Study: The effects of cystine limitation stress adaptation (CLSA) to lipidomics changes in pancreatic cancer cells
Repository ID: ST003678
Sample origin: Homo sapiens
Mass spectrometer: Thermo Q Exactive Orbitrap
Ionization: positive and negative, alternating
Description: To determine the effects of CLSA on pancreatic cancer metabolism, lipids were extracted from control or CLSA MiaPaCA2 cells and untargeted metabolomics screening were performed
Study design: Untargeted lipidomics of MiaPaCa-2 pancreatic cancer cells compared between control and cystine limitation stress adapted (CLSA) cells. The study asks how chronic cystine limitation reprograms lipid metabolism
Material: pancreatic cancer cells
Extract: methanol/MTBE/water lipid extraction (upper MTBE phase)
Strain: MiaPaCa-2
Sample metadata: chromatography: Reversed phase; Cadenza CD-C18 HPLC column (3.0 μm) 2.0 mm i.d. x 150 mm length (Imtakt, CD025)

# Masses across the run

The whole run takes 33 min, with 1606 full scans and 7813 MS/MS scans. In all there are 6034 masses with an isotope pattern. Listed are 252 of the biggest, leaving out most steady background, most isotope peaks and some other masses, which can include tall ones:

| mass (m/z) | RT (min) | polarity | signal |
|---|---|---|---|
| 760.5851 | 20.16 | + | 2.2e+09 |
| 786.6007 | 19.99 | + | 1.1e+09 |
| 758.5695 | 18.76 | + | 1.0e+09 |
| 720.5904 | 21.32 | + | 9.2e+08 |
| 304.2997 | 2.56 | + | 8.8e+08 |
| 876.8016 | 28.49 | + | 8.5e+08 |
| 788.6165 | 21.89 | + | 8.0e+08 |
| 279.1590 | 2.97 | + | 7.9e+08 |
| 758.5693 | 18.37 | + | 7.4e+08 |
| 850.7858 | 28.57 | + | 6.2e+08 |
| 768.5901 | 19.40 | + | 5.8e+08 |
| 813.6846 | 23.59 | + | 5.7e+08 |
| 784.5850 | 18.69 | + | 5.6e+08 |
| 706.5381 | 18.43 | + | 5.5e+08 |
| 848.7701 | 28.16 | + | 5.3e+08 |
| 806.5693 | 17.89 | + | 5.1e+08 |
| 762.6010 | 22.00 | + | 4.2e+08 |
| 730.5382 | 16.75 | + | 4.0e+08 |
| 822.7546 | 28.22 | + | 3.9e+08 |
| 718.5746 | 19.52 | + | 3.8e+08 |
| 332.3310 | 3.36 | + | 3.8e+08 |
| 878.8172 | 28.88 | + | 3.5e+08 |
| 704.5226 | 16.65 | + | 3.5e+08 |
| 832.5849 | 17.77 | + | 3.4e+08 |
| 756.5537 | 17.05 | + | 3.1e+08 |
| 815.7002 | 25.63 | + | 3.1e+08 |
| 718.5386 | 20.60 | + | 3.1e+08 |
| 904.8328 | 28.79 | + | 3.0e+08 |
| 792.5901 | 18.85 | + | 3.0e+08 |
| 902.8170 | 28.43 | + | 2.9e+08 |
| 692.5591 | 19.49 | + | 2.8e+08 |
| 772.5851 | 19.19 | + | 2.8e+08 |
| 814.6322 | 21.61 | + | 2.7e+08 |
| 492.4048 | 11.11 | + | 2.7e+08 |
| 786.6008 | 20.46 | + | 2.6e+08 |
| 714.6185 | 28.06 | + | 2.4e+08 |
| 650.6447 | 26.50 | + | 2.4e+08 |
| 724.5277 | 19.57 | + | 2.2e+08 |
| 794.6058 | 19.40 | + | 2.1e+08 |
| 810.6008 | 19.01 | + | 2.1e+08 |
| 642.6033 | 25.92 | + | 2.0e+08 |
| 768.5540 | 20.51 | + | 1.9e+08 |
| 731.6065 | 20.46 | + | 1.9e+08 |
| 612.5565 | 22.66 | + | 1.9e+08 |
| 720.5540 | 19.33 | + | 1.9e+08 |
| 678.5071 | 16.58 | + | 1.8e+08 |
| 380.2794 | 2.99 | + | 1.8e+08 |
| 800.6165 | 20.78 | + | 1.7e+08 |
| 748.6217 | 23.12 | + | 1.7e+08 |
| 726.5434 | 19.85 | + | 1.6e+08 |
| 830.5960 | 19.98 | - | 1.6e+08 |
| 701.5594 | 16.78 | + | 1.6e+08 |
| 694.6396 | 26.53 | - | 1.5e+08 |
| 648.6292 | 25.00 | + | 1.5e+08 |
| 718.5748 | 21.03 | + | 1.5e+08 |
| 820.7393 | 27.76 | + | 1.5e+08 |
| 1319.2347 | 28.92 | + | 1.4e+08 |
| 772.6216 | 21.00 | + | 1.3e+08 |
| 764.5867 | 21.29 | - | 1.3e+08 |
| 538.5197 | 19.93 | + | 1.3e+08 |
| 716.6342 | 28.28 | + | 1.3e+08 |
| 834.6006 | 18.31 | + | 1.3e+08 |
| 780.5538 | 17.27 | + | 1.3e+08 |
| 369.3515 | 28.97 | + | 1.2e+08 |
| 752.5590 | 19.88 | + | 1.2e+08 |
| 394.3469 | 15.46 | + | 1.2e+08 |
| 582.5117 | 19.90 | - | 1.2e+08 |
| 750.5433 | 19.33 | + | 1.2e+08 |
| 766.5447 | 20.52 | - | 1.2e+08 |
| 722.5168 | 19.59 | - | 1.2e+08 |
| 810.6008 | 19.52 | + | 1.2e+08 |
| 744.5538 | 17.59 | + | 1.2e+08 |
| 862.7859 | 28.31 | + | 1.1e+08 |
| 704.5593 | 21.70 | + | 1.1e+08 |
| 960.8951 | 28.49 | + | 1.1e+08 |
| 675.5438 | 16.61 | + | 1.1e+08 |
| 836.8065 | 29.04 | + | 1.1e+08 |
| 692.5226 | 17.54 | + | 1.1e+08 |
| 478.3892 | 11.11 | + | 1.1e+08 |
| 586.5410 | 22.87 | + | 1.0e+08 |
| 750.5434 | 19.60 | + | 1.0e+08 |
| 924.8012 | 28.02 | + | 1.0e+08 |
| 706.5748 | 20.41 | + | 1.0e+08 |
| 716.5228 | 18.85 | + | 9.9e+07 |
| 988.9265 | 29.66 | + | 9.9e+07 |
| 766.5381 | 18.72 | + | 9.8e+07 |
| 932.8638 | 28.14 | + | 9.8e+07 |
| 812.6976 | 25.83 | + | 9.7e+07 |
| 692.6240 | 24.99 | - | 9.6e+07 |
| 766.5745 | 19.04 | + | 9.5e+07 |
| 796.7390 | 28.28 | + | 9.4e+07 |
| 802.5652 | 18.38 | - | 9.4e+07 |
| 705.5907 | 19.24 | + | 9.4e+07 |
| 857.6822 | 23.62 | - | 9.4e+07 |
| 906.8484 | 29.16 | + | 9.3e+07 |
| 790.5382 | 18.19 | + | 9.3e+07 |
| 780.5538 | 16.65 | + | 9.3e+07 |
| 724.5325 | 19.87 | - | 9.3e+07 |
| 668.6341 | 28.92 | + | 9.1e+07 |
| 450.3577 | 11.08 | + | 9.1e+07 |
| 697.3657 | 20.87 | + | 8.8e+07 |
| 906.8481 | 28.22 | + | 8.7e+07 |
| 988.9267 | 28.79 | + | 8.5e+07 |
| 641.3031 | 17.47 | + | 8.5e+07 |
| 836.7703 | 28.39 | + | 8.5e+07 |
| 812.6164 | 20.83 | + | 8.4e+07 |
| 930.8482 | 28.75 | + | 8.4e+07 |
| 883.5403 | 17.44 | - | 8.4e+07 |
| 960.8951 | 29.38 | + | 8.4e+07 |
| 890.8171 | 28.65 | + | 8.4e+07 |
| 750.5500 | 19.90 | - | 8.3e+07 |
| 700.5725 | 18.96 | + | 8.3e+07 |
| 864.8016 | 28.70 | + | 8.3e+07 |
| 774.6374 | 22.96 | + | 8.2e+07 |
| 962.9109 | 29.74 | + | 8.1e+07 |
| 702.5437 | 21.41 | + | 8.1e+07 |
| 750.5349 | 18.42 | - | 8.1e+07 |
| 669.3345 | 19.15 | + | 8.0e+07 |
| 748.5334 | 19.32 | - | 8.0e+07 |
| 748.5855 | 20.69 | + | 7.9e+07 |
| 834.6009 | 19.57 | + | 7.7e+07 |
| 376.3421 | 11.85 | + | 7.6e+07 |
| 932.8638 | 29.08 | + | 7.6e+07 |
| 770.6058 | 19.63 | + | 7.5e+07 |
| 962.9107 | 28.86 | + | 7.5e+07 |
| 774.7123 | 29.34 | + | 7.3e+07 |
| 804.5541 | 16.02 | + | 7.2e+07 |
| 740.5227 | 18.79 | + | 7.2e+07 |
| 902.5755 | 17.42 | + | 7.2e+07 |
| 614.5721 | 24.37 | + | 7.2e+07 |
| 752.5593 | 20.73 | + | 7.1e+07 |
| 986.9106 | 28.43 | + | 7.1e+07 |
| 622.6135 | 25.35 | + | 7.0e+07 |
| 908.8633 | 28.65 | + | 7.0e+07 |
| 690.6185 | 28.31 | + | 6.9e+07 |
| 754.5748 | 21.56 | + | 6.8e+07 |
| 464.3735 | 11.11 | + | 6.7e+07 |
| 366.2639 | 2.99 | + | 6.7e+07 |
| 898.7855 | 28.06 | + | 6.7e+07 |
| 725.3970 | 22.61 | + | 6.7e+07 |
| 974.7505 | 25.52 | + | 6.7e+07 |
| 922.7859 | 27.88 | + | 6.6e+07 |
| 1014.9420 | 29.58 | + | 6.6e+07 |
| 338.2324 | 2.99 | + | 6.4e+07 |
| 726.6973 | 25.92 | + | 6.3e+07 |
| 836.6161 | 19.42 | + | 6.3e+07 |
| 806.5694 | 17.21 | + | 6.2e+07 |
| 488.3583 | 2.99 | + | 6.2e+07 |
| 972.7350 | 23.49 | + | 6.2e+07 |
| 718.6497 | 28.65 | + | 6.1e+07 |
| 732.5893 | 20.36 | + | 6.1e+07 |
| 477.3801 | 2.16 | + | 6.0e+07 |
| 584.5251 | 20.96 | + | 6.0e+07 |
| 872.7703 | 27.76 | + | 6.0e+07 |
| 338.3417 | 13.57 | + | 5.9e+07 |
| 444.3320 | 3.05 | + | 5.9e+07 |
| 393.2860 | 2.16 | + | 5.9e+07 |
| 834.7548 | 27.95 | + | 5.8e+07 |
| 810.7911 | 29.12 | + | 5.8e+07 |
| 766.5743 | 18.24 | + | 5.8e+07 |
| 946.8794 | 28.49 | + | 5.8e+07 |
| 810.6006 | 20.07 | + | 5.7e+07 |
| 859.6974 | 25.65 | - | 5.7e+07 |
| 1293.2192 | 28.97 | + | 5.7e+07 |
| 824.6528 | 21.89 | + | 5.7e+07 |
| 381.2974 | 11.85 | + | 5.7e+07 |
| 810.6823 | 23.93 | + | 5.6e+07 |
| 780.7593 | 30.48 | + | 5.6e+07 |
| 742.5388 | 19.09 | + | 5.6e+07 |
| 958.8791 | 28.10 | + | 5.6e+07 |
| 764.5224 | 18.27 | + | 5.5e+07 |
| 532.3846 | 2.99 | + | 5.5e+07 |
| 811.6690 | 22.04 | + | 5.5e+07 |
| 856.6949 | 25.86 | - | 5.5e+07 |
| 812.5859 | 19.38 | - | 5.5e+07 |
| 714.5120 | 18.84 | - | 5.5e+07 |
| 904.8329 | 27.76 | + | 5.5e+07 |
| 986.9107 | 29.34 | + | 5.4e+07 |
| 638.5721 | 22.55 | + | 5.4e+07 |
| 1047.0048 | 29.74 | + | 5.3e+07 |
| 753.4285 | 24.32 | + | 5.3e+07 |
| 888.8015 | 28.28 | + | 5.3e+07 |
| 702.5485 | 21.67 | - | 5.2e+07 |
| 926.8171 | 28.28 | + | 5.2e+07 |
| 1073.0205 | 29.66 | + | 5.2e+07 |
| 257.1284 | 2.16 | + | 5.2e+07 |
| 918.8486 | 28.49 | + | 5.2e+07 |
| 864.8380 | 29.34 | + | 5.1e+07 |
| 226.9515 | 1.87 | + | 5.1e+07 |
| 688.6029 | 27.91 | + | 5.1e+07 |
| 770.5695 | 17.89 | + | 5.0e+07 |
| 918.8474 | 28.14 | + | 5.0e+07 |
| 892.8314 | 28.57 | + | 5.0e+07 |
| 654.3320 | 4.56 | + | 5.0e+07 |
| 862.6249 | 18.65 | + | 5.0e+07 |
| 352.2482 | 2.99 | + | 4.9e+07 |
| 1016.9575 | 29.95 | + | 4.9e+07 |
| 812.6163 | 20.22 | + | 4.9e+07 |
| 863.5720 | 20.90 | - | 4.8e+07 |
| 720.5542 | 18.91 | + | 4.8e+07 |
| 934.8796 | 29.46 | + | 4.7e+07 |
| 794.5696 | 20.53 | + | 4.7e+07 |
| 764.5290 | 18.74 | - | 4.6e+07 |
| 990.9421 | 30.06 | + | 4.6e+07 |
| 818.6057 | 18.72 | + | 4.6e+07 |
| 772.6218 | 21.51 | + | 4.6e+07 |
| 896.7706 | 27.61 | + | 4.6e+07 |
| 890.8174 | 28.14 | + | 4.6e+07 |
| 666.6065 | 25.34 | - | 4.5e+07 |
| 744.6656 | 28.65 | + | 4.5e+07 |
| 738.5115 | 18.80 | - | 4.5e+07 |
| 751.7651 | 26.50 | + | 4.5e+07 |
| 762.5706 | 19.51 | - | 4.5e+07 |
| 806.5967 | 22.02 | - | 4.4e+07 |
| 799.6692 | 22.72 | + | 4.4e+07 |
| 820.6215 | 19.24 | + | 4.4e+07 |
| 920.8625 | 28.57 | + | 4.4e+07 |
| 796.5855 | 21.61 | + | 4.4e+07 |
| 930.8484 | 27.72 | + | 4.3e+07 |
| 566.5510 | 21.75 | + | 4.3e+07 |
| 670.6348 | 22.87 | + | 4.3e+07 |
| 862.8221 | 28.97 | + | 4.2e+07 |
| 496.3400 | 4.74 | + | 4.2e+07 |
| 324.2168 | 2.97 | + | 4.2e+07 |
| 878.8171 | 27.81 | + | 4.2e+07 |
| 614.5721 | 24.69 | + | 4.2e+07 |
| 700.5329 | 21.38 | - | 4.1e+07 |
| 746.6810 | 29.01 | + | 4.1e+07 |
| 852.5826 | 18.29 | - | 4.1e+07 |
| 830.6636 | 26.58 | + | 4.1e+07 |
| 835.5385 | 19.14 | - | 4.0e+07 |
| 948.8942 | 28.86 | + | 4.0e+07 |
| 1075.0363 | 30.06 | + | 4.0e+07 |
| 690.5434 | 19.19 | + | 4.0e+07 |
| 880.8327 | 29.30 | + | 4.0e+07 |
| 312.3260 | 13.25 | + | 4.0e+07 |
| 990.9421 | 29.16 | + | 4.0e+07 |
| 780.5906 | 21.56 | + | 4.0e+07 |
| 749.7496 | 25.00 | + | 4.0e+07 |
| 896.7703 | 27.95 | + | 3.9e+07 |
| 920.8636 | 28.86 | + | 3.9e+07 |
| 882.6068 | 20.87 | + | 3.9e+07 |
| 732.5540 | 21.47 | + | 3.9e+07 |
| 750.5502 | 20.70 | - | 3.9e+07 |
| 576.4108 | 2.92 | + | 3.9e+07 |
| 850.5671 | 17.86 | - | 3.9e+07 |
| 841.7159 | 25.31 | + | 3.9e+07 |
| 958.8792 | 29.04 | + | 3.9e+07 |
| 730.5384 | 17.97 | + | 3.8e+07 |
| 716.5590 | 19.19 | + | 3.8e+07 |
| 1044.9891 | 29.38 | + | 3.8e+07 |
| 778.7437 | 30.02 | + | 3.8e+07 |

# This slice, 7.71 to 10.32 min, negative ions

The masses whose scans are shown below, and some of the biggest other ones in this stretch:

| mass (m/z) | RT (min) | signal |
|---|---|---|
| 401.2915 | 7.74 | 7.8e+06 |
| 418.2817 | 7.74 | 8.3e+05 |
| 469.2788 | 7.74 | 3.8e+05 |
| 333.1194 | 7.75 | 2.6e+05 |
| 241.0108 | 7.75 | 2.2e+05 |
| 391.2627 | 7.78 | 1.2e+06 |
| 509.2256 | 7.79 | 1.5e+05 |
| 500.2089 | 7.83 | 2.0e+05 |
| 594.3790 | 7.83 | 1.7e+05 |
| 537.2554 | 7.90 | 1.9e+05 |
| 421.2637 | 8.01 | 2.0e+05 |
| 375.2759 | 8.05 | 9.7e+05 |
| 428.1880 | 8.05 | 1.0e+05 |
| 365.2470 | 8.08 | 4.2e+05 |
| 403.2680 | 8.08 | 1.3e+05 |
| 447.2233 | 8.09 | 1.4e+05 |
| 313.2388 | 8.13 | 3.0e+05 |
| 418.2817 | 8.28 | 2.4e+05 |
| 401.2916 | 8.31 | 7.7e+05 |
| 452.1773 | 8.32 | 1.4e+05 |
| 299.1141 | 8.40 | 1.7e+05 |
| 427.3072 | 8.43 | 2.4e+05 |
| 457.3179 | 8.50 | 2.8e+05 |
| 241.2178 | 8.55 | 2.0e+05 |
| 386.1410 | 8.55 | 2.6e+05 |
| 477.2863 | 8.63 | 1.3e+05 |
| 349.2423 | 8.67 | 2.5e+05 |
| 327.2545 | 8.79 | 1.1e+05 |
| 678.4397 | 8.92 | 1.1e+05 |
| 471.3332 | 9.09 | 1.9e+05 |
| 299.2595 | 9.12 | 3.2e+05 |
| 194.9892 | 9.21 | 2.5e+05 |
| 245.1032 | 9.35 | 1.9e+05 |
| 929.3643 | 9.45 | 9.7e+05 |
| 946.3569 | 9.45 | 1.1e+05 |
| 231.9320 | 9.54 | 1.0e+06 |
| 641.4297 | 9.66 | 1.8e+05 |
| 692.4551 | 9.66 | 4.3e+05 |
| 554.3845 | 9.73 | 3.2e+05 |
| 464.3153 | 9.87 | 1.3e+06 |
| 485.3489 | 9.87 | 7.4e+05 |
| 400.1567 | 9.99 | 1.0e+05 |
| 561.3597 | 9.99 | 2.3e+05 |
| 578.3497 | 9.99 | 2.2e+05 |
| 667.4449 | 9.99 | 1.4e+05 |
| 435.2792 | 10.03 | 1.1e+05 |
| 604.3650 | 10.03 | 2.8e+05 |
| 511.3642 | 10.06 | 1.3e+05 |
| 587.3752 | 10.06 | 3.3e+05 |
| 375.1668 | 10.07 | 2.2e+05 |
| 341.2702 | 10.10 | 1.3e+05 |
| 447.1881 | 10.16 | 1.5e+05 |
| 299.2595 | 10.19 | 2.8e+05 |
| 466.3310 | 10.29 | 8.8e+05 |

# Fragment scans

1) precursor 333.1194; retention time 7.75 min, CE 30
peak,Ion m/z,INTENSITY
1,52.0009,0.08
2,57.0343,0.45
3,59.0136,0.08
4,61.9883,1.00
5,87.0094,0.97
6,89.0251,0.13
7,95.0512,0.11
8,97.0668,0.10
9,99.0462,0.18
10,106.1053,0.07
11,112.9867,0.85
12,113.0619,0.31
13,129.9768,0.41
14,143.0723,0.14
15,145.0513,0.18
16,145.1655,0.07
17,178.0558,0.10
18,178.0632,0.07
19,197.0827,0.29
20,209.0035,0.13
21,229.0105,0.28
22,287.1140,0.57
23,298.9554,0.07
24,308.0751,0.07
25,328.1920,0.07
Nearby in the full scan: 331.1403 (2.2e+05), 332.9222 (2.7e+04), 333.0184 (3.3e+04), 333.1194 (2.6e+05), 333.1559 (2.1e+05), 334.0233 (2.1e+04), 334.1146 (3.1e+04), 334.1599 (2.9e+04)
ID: Ion formula probably C14H21O9-. This ion alone may not settle the call. The spectrum may be mixed.
Peak assignments: 57.0343 C3H5O- | 59.0136 C2H3O2- | 87.0094 C3H3O3- | 89.0251 C3H5O3- | 95.0512 C6H7O- | 97.0668 C6H9O- | 99.0462 C5H7O2- | 143.0723 C7H11O3- | 145.0513 C6H9O4- | 197.0827 C10H13O4- | 287.1140 C13H19O7-

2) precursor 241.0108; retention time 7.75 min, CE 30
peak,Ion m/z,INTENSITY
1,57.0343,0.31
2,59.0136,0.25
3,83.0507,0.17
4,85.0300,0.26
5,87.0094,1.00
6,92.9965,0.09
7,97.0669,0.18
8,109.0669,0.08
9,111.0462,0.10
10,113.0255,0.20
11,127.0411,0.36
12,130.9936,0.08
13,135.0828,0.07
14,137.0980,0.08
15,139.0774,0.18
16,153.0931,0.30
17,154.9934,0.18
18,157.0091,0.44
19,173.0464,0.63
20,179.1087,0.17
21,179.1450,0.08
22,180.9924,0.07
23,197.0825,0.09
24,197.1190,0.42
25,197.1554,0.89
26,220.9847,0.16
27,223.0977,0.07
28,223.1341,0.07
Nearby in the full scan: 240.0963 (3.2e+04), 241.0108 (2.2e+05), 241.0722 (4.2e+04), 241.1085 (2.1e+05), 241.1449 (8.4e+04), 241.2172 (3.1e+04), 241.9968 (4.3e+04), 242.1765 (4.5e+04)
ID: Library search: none. No confident formula. By mass alone: 87.0094 C3H3O3-, 85.0300 C4H5O2-, 83.0507 C5H7O-, 59.0136 C2H3O2-, 57.0343 C3H5O-. The spectrum may be mixed.

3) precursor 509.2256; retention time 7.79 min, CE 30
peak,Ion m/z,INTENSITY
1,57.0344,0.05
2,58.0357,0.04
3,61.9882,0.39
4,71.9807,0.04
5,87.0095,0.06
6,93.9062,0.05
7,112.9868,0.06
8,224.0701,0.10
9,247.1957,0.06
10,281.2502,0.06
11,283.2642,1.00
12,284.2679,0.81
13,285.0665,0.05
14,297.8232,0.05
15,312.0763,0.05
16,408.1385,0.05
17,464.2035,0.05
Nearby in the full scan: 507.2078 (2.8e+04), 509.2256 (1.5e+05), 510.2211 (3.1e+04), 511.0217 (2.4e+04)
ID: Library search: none. No confident formula. By mass alone: 87.0095 C3H3O3-, 57.0344 C3H5O-.

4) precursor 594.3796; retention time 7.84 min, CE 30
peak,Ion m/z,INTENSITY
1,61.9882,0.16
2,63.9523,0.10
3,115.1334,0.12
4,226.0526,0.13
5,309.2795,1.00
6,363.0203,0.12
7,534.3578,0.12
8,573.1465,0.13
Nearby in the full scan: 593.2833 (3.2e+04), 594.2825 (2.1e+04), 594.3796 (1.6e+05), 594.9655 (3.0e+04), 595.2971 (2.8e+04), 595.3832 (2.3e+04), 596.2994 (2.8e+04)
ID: Lipid: LPC 20:1 (C28H56NO7P, [M+HCOO]-).
Peak assignments: 309.2795 C20H37O2- | 534.3578 C27H53NO7P-

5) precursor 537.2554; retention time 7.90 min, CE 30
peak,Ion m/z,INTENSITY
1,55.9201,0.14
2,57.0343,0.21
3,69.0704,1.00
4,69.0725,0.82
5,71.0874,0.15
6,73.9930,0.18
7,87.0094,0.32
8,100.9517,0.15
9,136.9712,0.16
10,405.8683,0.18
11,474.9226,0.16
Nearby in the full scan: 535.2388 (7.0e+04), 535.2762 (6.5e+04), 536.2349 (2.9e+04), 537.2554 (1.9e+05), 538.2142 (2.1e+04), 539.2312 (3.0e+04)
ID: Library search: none. No confident formula. By mass alone: 87.0094 C3H3O3-, 69.0704 C5H9-, 57.0343 C3H5O-.

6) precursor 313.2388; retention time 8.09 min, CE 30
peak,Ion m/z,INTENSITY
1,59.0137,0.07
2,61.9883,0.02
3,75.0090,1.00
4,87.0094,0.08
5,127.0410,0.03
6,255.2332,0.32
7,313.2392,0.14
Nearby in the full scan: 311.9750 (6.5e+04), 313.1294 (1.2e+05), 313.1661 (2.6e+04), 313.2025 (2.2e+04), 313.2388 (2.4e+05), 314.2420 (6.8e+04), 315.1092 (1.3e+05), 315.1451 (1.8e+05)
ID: Ion C18H33O4-, likely [M-H]- of C18H34O4; structure open.
Structure candidates for C18H34O4 [M-H]-, most likely first: 2-hexadecanoyloxyacetic acid, CCCCCCCCCCCCCCCC(=O)OCC(=O)O 0.31 | other 0.69
Peak assignments: 59.0137 C2H3O2- | 75.0090 C2H3O3- | 87.0094 C3H3O3- | 255.2332 C16H31O2- | 313.2392 C18H33O4- precursor

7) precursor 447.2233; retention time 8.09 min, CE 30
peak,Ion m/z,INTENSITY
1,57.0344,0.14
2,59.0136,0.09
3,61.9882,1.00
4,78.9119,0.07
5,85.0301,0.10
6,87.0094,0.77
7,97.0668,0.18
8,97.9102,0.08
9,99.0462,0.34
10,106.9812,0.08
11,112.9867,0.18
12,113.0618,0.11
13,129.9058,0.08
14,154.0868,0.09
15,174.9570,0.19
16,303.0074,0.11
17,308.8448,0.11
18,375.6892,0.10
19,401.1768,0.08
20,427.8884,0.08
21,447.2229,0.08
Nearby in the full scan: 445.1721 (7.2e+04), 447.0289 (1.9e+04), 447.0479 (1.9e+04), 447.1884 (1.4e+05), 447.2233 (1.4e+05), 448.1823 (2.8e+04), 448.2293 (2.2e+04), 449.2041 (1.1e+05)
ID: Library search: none. No confident formula. By mass alone: 87.0094 C3H3O3-, 85.0301 C4H5O2-, 59.0136 C2H3O2-, 57.0344 C3H5O-. The spectrum may be mixed.

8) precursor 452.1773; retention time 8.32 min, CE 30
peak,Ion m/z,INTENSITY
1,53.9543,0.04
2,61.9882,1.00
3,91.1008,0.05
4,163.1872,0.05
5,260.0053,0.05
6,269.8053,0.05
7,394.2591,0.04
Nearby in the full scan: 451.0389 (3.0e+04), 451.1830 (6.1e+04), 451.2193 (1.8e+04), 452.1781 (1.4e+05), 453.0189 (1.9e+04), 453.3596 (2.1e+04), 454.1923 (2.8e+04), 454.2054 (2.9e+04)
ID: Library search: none. Candidate ion formulas, none certain: C18H30NO12-, score 0.57.

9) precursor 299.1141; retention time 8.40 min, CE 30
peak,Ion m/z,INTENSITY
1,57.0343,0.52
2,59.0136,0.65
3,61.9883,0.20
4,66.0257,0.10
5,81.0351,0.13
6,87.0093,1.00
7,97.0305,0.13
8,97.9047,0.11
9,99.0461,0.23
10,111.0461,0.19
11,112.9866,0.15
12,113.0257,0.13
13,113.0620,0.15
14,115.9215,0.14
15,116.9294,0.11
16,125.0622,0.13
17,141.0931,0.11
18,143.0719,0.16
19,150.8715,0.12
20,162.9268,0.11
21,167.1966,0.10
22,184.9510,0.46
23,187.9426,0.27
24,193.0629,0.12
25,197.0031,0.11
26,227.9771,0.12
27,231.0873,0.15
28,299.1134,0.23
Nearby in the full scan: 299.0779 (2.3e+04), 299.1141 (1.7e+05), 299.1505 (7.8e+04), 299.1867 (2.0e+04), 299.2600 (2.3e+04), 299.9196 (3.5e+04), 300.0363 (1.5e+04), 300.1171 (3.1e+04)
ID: Ion formula C14H19O7-; adduct and structure open.
Peak assignments: 57.0343 C3H5O- | 59.0136 C2H3O2- | 81.0351 C5H5O- | 87.0093 C3H3O3- | 97.0305 C5H5O2- | 99.0461 C5H7O2- | 111.0461 C6H7O2- | 141.0931 C8H13O2- | 143.0719 C7H11O3- | 231.0873 C10H15O6- | 299.1134 C14H19O7- precursor

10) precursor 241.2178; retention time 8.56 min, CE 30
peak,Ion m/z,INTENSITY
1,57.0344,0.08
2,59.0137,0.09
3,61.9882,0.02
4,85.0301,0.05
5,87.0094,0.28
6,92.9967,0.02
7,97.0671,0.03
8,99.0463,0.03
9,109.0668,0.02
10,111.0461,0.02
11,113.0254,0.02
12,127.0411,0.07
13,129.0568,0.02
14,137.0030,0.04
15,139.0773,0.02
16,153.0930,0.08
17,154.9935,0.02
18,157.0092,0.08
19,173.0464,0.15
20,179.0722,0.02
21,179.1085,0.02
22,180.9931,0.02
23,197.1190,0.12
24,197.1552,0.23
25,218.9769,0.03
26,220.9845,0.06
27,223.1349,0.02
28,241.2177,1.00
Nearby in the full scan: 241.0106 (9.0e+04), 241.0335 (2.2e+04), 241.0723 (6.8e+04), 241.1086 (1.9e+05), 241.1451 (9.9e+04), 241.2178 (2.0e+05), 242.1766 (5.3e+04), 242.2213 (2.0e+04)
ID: Ion formula probably C15H29O2-. The spectrum may be mixed.

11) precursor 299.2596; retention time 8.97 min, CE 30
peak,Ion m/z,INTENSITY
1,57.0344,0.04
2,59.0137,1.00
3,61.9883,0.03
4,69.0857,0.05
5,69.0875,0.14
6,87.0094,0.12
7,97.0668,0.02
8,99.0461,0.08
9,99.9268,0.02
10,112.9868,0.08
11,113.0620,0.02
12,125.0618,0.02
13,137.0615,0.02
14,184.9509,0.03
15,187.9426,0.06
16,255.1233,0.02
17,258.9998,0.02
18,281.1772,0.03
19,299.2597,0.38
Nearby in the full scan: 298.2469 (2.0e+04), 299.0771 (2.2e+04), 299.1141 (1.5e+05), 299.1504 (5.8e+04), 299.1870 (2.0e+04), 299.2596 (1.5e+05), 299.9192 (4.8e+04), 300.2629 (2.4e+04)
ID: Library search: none. Candidate ion formulas, none certain: C18H35O3-, score 0.72. If C18H35O3-: peaks explained: 99.0461 C5H7O2-, 87.0094 C3H3O3-, 59.0137 C2H3O2-, 57.0344 C3H5O-. The spectrum may be mixed.

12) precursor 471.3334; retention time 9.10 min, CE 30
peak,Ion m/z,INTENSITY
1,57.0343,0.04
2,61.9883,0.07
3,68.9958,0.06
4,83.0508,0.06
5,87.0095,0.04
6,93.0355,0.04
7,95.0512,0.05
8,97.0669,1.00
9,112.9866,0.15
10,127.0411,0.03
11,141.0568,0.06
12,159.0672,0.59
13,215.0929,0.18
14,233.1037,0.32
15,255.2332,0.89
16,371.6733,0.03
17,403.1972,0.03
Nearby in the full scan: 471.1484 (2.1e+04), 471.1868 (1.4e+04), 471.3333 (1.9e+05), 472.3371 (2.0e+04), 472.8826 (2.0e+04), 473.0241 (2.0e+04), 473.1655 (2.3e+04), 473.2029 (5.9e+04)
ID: Ion formula probably C26H47O7-.
Peak assignments: 83.0508 C5H7O- | 87.0095 C3H3O3- | 95.0512 C6H7O- | 97.0669 C6H9O- | 141.0568 C7H9O3- | 159.0672 C7H11O4- | 215.0929 C10H15O5- | 233.1037 C10H17O6- | 255.2332 C16H31O2-

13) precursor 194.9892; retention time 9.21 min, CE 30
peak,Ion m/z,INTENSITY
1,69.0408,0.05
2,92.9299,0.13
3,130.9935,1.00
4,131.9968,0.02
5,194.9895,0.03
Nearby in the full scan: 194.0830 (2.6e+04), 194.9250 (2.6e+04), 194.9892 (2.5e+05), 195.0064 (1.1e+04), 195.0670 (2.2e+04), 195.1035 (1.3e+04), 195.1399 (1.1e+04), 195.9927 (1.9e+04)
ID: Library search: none. Candidate ion formulas, none certain: C5H8O4PS-, score 0.11.

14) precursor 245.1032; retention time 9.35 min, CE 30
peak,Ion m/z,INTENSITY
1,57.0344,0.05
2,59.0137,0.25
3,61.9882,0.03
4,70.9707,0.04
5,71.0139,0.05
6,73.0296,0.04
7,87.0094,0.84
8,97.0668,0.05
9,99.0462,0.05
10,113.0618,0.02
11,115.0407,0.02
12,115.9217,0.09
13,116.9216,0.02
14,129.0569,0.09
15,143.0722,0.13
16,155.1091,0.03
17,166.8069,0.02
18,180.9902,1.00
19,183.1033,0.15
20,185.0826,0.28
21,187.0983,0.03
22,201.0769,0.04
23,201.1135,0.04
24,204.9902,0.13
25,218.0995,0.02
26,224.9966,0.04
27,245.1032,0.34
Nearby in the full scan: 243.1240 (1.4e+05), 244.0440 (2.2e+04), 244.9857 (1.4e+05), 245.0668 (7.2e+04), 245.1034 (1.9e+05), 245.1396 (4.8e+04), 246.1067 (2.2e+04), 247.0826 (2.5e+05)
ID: Ion formula C11H17O6-; adduct and structure open. The spectrum may be mixed.
Peak assignments: 57.0344 C3H5O- | 59.0137 C2H3O2- | 71.0139 C3H3O2- | 87.0094 C3H3O3- | 97.0668 C6H9O- | 99.0462 C5H7O2- | 143.0722 C7H11O3- | 183.1033 C10H15O3- | 185.0826 C9H13O4- | 201.0769 C9H13O5- | 201.1135 C10H17O4- | 245.1032 C11H17O6- precursor

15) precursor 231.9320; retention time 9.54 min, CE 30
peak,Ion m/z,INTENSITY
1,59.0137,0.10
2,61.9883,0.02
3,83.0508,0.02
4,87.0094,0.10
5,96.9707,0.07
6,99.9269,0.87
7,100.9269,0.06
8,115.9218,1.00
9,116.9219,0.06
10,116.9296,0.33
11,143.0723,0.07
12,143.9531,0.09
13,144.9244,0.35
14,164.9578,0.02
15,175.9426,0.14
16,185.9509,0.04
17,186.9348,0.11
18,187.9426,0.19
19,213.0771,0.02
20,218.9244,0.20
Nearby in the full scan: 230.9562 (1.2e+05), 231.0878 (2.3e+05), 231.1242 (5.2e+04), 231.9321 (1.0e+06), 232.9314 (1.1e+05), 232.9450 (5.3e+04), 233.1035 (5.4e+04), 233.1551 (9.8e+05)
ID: Reads as inorganic or metal-containing ion.

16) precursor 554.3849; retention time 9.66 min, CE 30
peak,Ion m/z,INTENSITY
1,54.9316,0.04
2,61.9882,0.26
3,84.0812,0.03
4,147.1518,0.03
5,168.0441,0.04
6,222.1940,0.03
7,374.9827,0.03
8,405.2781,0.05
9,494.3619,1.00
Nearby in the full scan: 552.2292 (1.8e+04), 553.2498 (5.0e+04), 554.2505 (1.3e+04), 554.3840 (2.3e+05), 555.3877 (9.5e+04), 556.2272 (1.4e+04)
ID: Ion formula C27H57NO8P-; adduct and structure open.
Peak assignments: 405.2781 C21H42O5P- | 494.3619 C25H53NO6P-

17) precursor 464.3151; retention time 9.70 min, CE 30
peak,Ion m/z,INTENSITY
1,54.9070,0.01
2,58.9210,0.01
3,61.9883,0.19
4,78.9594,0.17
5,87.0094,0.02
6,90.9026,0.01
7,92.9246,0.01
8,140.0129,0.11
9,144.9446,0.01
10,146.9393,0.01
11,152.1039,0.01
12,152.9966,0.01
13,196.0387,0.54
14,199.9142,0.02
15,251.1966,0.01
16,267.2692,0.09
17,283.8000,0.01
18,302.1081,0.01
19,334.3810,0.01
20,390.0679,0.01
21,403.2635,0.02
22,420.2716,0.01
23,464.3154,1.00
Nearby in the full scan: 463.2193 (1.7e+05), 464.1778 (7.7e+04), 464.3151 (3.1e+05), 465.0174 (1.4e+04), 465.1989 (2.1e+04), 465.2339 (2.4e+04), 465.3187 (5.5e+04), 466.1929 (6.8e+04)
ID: Ion formula C23H47NO6P-; adduct and structure open. Likely class: Glycerophospholipids.
Peak assignments: 78.9594 O3P- | 140.0129 C2H7NO4P- | 196.0387 C5H11NO5P- | 267.2692 C18H35O- | 464.3154 C23H47NO6P- precursor

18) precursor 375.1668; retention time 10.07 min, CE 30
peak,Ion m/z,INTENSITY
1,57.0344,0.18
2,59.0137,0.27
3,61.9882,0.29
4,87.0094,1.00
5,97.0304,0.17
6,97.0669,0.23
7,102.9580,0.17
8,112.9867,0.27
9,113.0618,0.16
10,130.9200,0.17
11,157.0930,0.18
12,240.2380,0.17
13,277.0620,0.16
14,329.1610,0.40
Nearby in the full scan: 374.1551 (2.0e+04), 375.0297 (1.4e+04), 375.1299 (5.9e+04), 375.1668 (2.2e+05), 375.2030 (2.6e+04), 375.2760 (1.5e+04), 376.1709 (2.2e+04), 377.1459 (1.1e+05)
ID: Ion formula probably C17H27O9-. This scan alone may not settle the call.
Peak assignments: 57.0344 C3H5O- | 59.0137 C2H3O2- | 87.0094 C3H3O3- | 97.0304 C5H5O2- | 97.0669 C6H9O- | 113.0618 C6H9O2- | 329.1610 C16H25O7-

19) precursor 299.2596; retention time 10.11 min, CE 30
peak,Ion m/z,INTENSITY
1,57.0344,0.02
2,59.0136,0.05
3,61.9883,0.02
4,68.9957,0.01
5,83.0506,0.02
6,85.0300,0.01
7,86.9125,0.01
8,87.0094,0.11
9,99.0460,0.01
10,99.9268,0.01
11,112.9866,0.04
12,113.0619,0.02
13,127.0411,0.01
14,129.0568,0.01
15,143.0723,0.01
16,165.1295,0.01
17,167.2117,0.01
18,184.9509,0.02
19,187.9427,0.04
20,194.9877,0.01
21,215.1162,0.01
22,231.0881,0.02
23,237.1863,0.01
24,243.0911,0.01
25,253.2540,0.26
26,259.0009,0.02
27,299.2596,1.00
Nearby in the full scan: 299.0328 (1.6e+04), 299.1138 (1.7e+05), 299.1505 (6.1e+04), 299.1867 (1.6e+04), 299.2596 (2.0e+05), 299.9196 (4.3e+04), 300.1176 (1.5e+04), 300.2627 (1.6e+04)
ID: Ion formula C18H35O3-; adduct and structure open.
Peak assignments: 57.0344 C3H5O- | 59.0136 C2H3O2- | 83.0506 C5H7O- | 85.0300 C4H5O2- | 87.0094 C3H3O3- | 113.0619 C6H9O2- | 129.0568 C6H9O3- | 143.0723 C7H11O3- | 237.1863 C15H25O2- | 253.2540 C17H33O- | 299.2596 C18H35O3- precursor

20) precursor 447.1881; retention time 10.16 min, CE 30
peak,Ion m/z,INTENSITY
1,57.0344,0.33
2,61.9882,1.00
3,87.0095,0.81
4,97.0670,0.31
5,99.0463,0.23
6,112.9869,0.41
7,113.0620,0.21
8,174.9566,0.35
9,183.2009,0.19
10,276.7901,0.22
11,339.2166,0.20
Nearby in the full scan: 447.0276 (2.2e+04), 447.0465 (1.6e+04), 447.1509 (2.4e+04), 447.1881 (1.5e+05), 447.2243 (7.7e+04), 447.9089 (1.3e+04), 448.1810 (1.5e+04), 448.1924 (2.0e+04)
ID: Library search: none. No confident formula. By mass alone: 87.0095 C3H3O3-, 57.0344 C3H5O-. The spectrum may be mixed.

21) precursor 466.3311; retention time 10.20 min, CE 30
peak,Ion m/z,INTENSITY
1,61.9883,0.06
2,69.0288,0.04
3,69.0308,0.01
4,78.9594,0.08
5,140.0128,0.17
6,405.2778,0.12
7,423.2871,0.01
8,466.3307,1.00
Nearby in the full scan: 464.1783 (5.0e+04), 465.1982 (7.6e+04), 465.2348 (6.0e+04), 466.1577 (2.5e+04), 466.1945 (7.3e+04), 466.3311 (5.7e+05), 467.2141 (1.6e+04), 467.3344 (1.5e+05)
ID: Ion formula C23H49NO6P-; adduct and structure open.
Peak assignments: 78.9594 O3P- | 140.0128 C2H7NO4P- | 405.2778 C21H42O5P- | 423.2871 C21H44O6P- | 466.3307 C23H49NO6P- precursor

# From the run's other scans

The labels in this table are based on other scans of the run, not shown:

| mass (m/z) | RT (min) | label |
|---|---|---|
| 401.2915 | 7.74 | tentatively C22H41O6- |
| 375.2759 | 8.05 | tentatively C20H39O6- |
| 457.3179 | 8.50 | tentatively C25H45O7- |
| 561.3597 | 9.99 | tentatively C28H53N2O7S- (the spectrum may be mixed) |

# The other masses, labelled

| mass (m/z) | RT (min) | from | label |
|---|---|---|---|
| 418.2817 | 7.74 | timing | probably [M+NO3]- of the molecule that gives 401.2915 (tentatively C21H40O4) |
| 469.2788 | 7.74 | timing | probably [M+HCOO+HCOONa]- of the molecule that gives 401.2915 (tentatively C21H40O4) |
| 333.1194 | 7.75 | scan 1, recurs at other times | tentatively C14H21O9- (the spectrum may be mixed) (perhaps background, or a peak's tail) |
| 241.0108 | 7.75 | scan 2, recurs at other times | unlabelled (perhaps background, or a peak's tail) |
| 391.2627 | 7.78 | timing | probably [M+Cl]- of the molecule that gives 401.2915 (tentatively C21H40O4) |
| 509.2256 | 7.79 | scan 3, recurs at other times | unlabelled (perhaps background, or a peak's tail) |
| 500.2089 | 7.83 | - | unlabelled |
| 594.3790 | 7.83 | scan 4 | LPC 20:1, C28H56NO7P [M+HCOO]- |
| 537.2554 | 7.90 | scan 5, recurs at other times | unlabelled (perhaps background, or a peak's tail) |
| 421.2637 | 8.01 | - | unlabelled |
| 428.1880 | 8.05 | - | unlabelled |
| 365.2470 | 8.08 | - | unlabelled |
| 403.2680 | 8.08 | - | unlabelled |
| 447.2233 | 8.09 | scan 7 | unlabelled |
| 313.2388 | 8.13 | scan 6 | probably C18H34O4 [M-H]- |
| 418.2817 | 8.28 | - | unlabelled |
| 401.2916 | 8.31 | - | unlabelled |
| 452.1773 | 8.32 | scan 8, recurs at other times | unlabelled (perhaps background, or a peak's tail) |
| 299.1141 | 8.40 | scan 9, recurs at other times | C14H19O7- (perhaps background, or a peak's tail) |
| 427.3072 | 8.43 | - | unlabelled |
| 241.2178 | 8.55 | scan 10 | tentatively C15H29O2- (the spectrum may be mixed) |
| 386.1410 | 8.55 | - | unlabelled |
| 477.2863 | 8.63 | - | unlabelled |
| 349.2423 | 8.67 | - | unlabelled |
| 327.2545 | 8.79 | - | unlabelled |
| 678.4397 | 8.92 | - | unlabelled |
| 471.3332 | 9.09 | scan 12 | tentatively C26H47O7- |
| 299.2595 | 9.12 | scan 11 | unlabelled |
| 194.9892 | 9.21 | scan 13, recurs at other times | unlabelled (perhaps background, or a peak's tail) |
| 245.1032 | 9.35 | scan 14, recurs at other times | C11H17O6- (the spectrum may be mixed) (perhaps background, or a peak's tail) |
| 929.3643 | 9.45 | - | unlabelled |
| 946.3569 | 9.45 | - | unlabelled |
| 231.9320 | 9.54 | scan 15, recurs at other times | probably an inorganic or metal-containing ion (perhaps background, or a peak's tail) |
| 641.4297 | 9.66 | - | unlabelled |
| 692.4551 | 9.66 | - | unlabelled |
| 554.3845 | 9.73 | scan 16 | C27H57NO8P- |
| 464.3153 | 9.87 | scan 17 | C23H47NO6P- |
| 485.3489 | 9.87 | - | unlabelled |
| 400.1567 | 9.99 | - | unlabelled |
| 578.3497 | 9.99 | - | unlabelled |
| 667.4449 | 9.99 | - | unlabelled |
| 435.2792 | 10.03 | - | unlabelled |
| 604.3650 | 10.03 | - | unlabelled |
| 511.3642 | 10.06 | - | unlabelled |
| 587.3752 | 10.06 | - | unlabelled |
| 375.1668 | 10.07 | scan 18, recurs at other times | tentatively C17H27O9- (perhaps background, or a peak's tail) |
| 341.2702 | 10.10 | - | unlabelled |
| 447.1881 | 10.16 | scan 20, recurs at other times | unlabelled (perhaps background, or a peak's tail) |
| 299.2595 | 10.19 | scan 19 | C18H35O3- |
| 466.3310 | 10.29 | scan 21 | C23H49NO6P- |

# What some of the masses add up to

- At 7.74 min, 4 masses probably come from one molecule, C21H40O4: 401.2915 [M+HCOO]-, 391.2627 [M+Cl]-, 418.2817 [M+NO3]- and 469.2788 [M+HCOO+HCOONa]-.